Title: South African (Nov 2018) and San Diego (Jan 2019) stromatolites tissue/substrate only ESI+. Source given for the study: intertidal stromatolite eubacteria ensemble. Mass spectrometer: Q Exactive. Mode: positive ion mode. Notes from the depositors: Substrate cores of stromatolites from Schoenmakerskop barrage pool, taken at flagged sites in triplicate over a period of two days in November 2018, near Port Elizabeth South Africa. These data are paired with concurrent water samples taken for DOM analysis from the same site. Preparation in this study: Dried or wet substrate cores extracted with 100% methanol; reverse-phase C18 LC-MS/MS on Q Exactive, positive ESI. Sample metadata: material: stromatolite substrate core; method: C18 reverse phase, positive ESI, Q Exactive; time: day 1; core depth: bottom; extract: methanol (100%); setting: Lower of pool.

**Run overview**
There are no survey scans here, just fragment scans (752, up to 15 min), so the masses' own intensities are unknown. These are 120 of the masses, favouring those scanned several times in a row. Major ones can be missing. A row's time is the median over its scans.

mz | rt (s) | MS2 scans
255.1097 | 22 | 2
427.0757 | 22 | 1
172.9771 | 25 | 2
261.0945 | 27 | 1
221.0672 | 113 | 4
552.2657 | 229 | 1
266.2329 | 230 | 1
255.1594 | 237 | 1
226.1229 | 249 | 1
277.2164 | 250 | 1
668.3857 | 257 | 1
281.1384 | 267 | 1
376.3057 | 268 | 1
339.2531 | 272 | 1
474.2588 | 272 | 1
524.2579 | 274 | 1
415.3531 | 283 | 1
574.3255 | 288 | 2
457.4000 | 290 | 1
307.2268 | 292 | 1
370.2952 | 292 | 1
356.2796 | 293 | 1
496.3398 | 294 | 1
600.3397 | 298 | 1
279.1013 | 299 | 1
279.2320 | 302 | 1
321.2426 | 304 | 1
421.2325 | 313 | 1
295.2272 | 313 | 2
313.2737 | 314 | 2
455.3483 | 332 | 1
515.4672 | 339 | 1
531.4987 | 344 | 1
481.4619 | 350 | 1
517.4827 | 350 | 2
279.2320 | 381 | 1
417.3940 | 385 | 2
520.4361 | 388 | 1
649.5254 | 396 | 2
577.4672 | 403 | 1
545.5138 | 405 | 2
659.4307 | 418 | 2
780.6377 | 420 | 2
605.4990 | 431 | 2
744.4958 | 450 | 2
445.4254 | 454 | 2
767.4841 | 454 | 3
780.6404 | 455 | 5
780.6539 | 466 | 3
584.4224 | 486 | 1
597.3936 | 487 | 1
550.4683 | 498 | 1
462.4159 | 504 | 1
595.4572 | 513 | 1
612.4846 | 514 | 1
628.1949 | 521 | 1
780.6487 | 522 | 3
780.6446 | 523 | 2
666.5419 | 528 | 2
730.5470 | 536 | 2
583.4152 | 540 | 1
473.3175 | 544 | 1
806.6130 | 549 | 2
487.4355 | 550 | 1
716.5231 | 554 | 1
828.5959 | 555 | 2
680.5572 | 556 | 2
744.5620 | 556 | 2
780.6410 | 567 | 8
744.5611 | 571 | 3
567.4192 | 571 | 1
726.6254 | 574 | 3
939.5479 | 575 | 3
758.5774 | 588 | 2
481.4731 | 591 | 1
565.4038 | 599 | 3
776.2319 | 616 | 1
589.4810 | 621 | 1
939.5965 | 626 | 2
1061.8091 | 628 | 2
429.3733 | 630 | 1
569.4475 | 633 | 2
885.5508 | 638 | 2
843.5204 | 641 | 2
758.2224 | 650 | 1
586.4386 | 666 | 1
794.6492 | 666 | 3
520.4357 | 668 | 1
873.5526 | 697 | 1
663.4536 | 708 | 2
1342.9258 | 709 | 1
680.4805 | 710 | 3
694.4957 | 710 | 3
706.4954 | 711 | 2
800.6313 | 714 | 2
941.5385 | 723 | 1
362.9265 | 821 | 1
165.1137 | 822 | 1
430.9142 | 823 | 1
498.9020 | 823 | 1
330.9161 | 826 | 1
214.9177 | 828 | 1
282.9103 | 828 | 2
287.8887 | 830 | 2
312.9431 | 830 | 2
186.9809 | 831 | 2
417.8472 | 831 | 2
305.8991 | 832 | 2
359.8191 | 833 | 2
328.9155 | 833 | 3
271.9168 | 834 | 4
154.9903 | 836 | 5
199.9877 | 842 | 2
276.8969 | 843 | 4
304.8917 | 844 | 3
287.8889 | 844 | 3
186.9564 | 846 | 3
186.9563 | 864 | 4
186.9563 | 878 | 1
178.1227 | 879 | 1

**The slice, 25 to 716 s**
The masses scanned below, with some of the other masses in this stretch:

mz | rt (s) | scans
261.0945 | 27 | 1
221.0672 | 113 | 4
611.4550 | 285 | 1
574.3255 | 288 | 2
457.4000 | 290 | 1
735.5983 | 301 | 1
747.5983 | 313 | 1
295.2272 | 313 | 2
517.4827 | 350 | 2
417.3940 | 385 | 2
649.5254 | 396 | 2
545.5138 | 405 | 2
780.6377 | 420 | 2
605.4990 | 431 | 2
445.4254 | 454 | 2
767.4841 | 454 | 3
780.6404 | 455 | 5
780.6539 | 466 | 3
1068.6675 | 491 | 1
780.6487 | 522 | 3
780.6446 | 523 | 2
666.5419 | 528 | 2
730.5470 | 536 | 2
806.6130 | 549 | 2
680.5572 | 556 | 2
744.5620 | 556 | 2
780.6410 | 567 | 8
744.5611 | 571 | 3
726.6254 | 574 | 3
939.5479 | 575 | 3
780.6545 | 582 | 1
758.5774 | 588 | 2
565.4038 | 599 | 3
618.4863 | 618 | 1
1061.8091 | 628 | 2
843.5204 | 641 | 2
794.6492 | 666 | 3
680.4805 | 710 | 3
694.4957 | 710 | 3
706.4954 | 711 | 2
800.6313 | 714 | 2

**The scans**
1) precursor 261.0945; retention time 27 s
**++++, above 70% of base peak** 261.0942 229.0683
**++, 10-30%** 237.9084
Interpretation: Ion formula probably C9H18NaO7+. Another ion of the same compound would help confirm this.
Fragment ions:
261.0942 C9H18NaO7+ precursor
229.0683 C8H14NaO6+ (CH4O lost)

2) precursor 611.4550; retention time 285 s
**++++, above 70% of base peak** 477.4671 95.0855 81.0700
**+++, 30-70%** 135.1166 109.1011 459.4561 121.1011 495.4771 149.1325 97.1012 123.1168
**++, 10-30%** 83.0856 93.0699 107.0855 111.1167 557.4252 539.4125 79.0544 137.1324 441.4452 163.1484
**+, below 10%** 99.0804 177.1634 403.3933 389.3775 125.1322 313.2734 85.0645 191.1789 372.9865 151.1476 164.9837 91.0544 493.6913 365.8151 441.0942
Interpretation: Ranked ion formulas (unconfirmed): C34H64N2O5P+ 0.10. Low-mass fragments fit 163.1484 C12H19+, 151.1476 C11H19+, 149.1325 C11H17+, 137.1324 C10H17+, 135.1166 C10H15+, 125.1322 C9H17+, 123.1168 C9H15+, 121.1011 C9H13+, 111.1167 C8H15+, 109.1011 C8H13+, 107.0855 C8H11+, 99.0804 C6H11O+, 97.1012 C7H13+, 95.0855 C7H11+, 93.0699 C7H9+, 85.0645 C5H9O+, 83.0856 C6H11+, 81.0700 C6H9+, 79.0544 C6H7+.

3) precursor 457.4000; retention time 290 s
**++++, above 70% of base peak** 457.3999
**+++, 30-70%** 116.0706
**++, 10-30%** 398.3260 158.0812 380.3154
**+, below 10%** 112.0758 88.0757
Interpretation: Composition C26H53N2O4+; not identified further. A better scan would help confirm this.
Fragment ions:
457.3999 C26H53N2O4+ precursor
398.3260 C23H44NO4+ (C3H9N lost)
380.3154 C23H42NO3+
158.0812 C7H12NO3+
116.0706 C5H10NO2+
112.0758 C6H10NO+
88.0757 C4H10NO+

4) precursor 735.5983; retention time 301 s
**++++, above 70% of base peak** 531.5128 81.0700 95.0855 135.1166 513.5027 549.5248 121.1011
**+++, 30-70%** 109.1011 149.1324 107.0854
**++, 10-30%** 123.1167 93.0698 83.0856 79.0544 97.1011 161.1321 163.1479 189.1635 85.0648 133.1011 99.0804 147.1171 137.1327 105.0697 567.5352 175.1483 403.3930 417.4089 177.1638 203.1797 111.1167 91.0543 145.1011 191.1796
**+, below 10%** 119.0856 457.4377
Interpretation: Low-mass fragments fit 163.1479 C12H19+, 161.1321 C12H17+, 149.1324 C11H17+, 147.1171 C11H15+, 145.1011 C11H13+, 137.1327 C10H17+, 135.1166 C10H15+, 133.1011 C10H13+, 123.1167 C9H15+, 121.1011 C9H13+, 119.0856 C9H11+, 111.1167 C8H15+, 109.1011 C8H13+, 107.0854 C8H11+, 105.0697 C8H9+, 99.0804 C6H11O+, 97.1011 C7H13+, 95.0855 C7H11+, 93.0698 C7H9+, 91.0543 C7H7+, 85.0648 C5H9O+, 83.0856 C6H11+, 81.0700 C6H9+, 79.0544 C6H7+.

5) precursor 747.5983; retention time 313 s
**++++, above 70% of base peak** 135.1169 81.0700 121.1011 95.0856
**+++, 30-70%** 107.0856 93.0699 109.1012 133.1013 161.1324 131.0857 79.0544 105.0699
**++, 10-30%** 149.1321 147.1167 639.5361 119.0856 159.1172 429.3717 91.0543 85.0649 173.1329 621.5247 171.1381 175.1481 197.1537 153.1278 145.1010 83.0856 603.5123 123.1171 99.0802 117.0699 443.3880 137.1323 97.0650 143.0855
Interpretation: Ranked ion formulas (unconfirmed): C42H83O10+ 0.81. Top candidate: [M+H]+ of C42H82O10. Under C42H83O10+: fragments: 197.1537 C12H21O2+, 175.1481 C13H19+, 173.1329 C13H17+, 171.1381 C10H19O2+, 161.1324 C12H17+, 159.1172 C12H15+, 153.1278 C10H17O+, 149.1321 C11H17+, 147.1167 C11H15+, 145.1010 C11H13+, 143.0855 C11H11+, 137.1323 C10H17+, 135.1169 C10H15+, 133.1013 C10H13+, 131.0857 C10H11+, 123.1171 C9H15+, 121.1011 C9H13+, 119.0856 C9H11+, 117.0699 C9H9+, 109.1012 C8H13+, 107.0856 C8H11+, 105.0699 C8H9+, 99.0802 C6H11O+, 97.0650 C6H9O+, 95.0856 C7H11+, 93.0699 C7H9+, 91.0543 C7H7+, 85.0649 C5H9O+, 83.0856 C6H11+, 81.0700 C6H9+, 79.0544 C6H7+.

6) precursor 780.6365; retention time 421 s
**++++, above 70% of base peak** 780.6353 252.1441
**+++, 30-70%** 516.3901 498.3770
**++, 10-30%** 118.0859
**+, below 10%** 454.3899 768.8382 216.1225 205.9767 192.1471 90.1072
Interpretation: Ion formula probably C46H86NO8+.
Fragment ions:
780.6353 C46H86NO8+ precursor
516.3901 C28H54NO7+
498.3770 C28H52NO6+
454.3899 C27H52NO4+
252.1441 C10H22NO6+
216.1225 C10H18NO4+
118.0859 C5H12NO2+

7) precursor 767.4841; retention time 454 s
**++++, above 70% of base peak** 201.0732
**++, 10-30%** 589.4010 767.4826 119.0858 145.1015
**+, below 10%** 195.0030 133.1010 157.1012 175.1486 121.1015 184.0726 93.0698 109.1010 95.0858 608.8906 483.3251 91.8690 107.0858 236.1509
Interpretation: Likely formula C47H68O7 ([M+Na]+, ion C47H68NaO7+).
Fragment ions:
767.4826 C47H68NaO7+ precursor
589.4010 C40H54NaO2+ (C7H14O5 lost)
201.0732 C7H14NaO5+
175.1486 C13H19+
157.1012 C12H13+
145.1015 C11H13+
133.1010 C10H13+
121.1015 C9H13+
119.0858 C9H11+
109.1010 C8H13+
107.0858 C8H11+
95.0858 C7H11+
93.0698 C7H9+

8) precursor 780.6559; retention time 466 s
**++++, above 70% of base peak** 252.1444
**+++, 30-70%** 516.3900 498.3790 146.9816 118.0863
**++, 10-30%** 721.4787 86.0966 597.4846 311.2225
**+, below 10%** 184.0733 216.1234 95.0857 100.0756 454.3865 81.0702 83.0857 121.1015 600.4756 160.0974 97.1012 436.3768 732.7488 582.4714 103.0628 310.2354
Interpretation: Low-mass fragments fit 121.1015 C9H13+, 118.0863 C5H12NO2+, 100.0756 C5H10NO+, 95.0857 C7H11+, 86.0966 C5H12N+, 83.0857 C6H11+, 81.0702 C6H9+.

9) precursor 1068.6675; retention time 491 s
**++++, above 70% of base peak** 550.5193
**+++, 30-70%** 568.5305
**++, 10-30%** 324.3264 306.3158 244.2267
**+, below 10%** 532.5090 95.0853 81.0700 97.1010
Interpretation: Low-mass fragments fit 95.0853 C7H11+, 81.0700 C6H9+.

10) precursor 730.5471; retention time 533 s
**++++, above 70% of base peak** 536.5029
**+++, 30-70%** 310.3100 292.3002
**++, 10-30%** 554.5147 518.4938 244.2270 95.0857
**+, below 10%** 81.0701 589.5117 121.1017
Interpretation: Likely formula C40H75NO10 ([M+H]+, ion C40H76NO10+). Likely class: Sphingolipids.
Fragment ions:
554.5147 C34H68NO4+ (C6H8O6 lost)
536.5029 C34H66NO3+ (C6H10O7 lost)
518.4938 C34H64NO2+
310.3100 C20H40NO+
292.3002 C20H38N+
244.2270 C14H30NO2+
121.1017 C9H13+
95.0857 C7H11+
81.0701 C6H9+
Ranked candidates for C40H75NO10 [M+H]+:
0.45 CCCCCCC=CCCCCCCCCCC(O)C(COC1OC(C(=O)O)C(O)C(O)C1O)NC(=O)C(O)CCCCCCCCCCCC
0.55 not listed

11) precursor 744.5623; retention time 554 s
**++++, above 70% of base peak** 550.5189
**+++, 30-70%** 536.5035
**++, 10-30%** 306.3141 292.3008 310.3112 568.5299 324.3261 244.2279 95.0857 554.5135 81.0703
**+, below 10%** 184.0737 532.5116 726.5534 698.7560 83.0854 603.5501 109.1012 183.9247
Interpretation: Composition C41H78NO10+; not identified further. Likely class: Sphingolipids.
Fragment ions:
726.5534 C41H76NO9+ (H2O lost)
568.5299 C35H70NO4+ (C6H8O6 lost)
554.5135 C34H68NO4+ (C7H10O6 lost)
550.5189 C35H68NO3+ (C6H10O7 lost)
536.5035 C34H66NO3+
324.3261 C21H42NO+
310.3112 C20H40NO+
292.3008 C20H38N+
244.2279 C14H30NO2+
109.1012 C8H13+
95.0857 C7H11+
83.0854 C6H11+
81.0703 C6H9+

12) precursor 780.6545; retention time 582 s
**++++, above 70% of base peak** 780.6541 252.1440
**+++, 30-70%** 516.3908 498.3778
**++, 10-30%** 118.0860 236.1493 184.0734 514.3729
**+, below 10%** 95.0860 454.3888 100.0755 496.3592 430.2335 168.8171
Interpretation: Low-mass fragments fit 118.0860 C5H12NO2+, 100.0755 C5H10NO+, 95.0860 C7H11+.

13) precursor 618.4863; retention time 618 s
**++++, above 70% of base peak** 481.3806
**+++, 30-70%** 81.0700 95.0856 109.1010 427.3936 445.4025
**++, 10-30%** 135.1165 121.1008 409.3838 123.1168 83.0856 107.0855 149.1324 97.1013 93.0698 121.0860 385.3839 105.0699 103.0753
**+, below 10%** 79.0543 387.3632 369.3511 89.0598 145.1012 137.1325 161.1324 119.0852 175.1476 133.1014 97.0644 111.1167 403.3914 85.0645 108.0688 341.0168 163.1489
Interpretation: Low-mass fragments fit 161.1324 C12H17+, 149.1324 C11H17+, 145.1012 C11H13+, 137.1325 C10H17+, 135.1165 C10H15+, 133.1014 C10H13+, 123.1168 C9H15+, 121.1008 C9H13+, 121.0860 C5H13O3+, 119.0852 C9H11+, 111.1167 C8H15+, 109.1010 C8H13+, 107.0855 C8H11+, 105.0699 C8H9+, 103.0753 C5H11O2+, 97.1013 C7H13+, 97.0644 C6H9O+, 95.0856 C7H11+, 93.0698 C7H9+, 89.0598 C4H9O2+, 83.0856 C6H11+, 81.0700 C6H9+, 79.0543 C6H7+.

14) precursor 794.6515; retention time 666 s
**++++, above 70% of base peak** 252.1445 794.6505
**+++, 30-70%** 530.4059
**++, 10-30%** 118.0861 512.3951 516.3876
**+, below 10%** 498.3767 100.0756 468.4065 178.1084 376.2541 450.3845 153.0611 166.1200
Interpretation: Ion formula probably C47H88NO8+.
Fragment ions:
794.6505 C47H88NO8+ precursor
530.4059 C29H56NO7+
516.3876 C28H54NO7+
512.3951 C29H54NO6+
468.4065 C28H54NO4+
252.1445 C10H22NO6+
118.0861 C5H12NO2+
100.0756 C5H10NO+

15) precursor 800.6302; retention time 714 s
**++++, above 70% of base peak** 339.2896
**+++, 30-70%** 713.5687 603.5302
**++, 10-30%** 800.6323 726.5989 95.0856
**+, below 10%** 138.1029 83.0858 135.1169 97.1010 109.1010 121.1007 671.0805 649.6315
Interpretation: Low-mass fragments fit 138.1029 C7H12N3+, 135.1169 C10H15+, 121.1007 C9H13+, 109.1010 C8H13+, 97.1010 C7H13+, 95.0856 C7H11+, 83.0858 C6H11+.

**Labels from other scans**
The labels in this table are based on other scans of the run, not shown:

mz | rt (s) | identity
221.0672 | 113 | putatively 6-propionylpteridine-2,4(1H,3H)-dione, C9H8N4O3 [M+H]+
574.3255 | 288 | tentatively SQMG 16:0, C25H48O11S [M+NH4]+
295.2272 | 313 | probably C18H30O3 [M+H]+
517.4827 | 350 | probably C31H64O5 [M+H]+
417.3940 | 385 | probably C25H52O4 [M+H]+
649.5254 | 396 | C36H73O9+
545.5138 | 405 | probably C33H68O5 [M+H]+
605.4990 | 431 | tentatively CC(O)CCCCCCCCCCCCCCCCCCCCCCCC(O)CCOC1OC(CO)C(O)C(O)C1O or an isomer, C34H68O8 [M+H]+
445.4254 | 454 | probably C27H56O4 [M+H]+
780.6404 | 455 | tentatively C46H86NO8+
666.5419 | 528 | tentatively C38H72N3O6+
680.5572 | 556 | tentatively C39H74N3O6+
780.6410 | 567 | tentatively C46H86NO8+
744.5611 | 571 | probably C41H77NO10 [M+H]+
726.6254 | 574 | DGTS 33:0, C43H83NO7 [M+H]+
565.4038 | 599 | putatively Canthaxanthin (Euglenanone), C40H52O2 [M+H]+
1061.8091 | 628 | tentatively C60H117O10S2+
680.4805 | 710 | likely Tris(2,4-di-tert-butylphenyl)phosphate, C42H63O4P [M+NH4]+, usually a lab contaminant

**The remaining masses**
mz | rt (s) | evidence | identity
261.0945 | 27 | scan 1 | tentatively C9H18NaO7+
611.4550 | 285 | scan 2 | unassigned
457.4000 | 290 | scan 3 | probably C26H53N2O4+
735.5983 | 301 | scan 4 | unassigned
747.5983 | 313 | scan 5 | unassigned
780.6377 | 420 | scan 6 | tentatively C46H86NO8+
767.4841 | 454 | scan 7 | probably C47H68O7 [M+Na]+
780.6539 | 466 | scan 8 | unassigned
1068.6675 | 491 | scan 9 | unassigned
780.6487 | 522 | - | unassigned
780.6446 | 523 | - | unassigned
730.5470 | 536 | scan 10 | probably C40H75NO10 [M+H]+
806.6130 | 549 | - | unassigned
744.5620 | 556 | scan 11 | C41H78NO10+
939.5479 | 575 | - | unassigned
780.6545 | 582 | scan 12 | unassigned
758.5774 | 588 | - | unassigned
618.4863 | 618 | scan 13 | unassigned
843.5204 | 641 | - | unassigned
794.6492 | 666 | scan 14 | tentatively C47H88NO8+
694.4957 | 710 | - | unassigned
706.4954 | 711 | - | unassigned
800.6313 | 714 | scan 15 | unassigned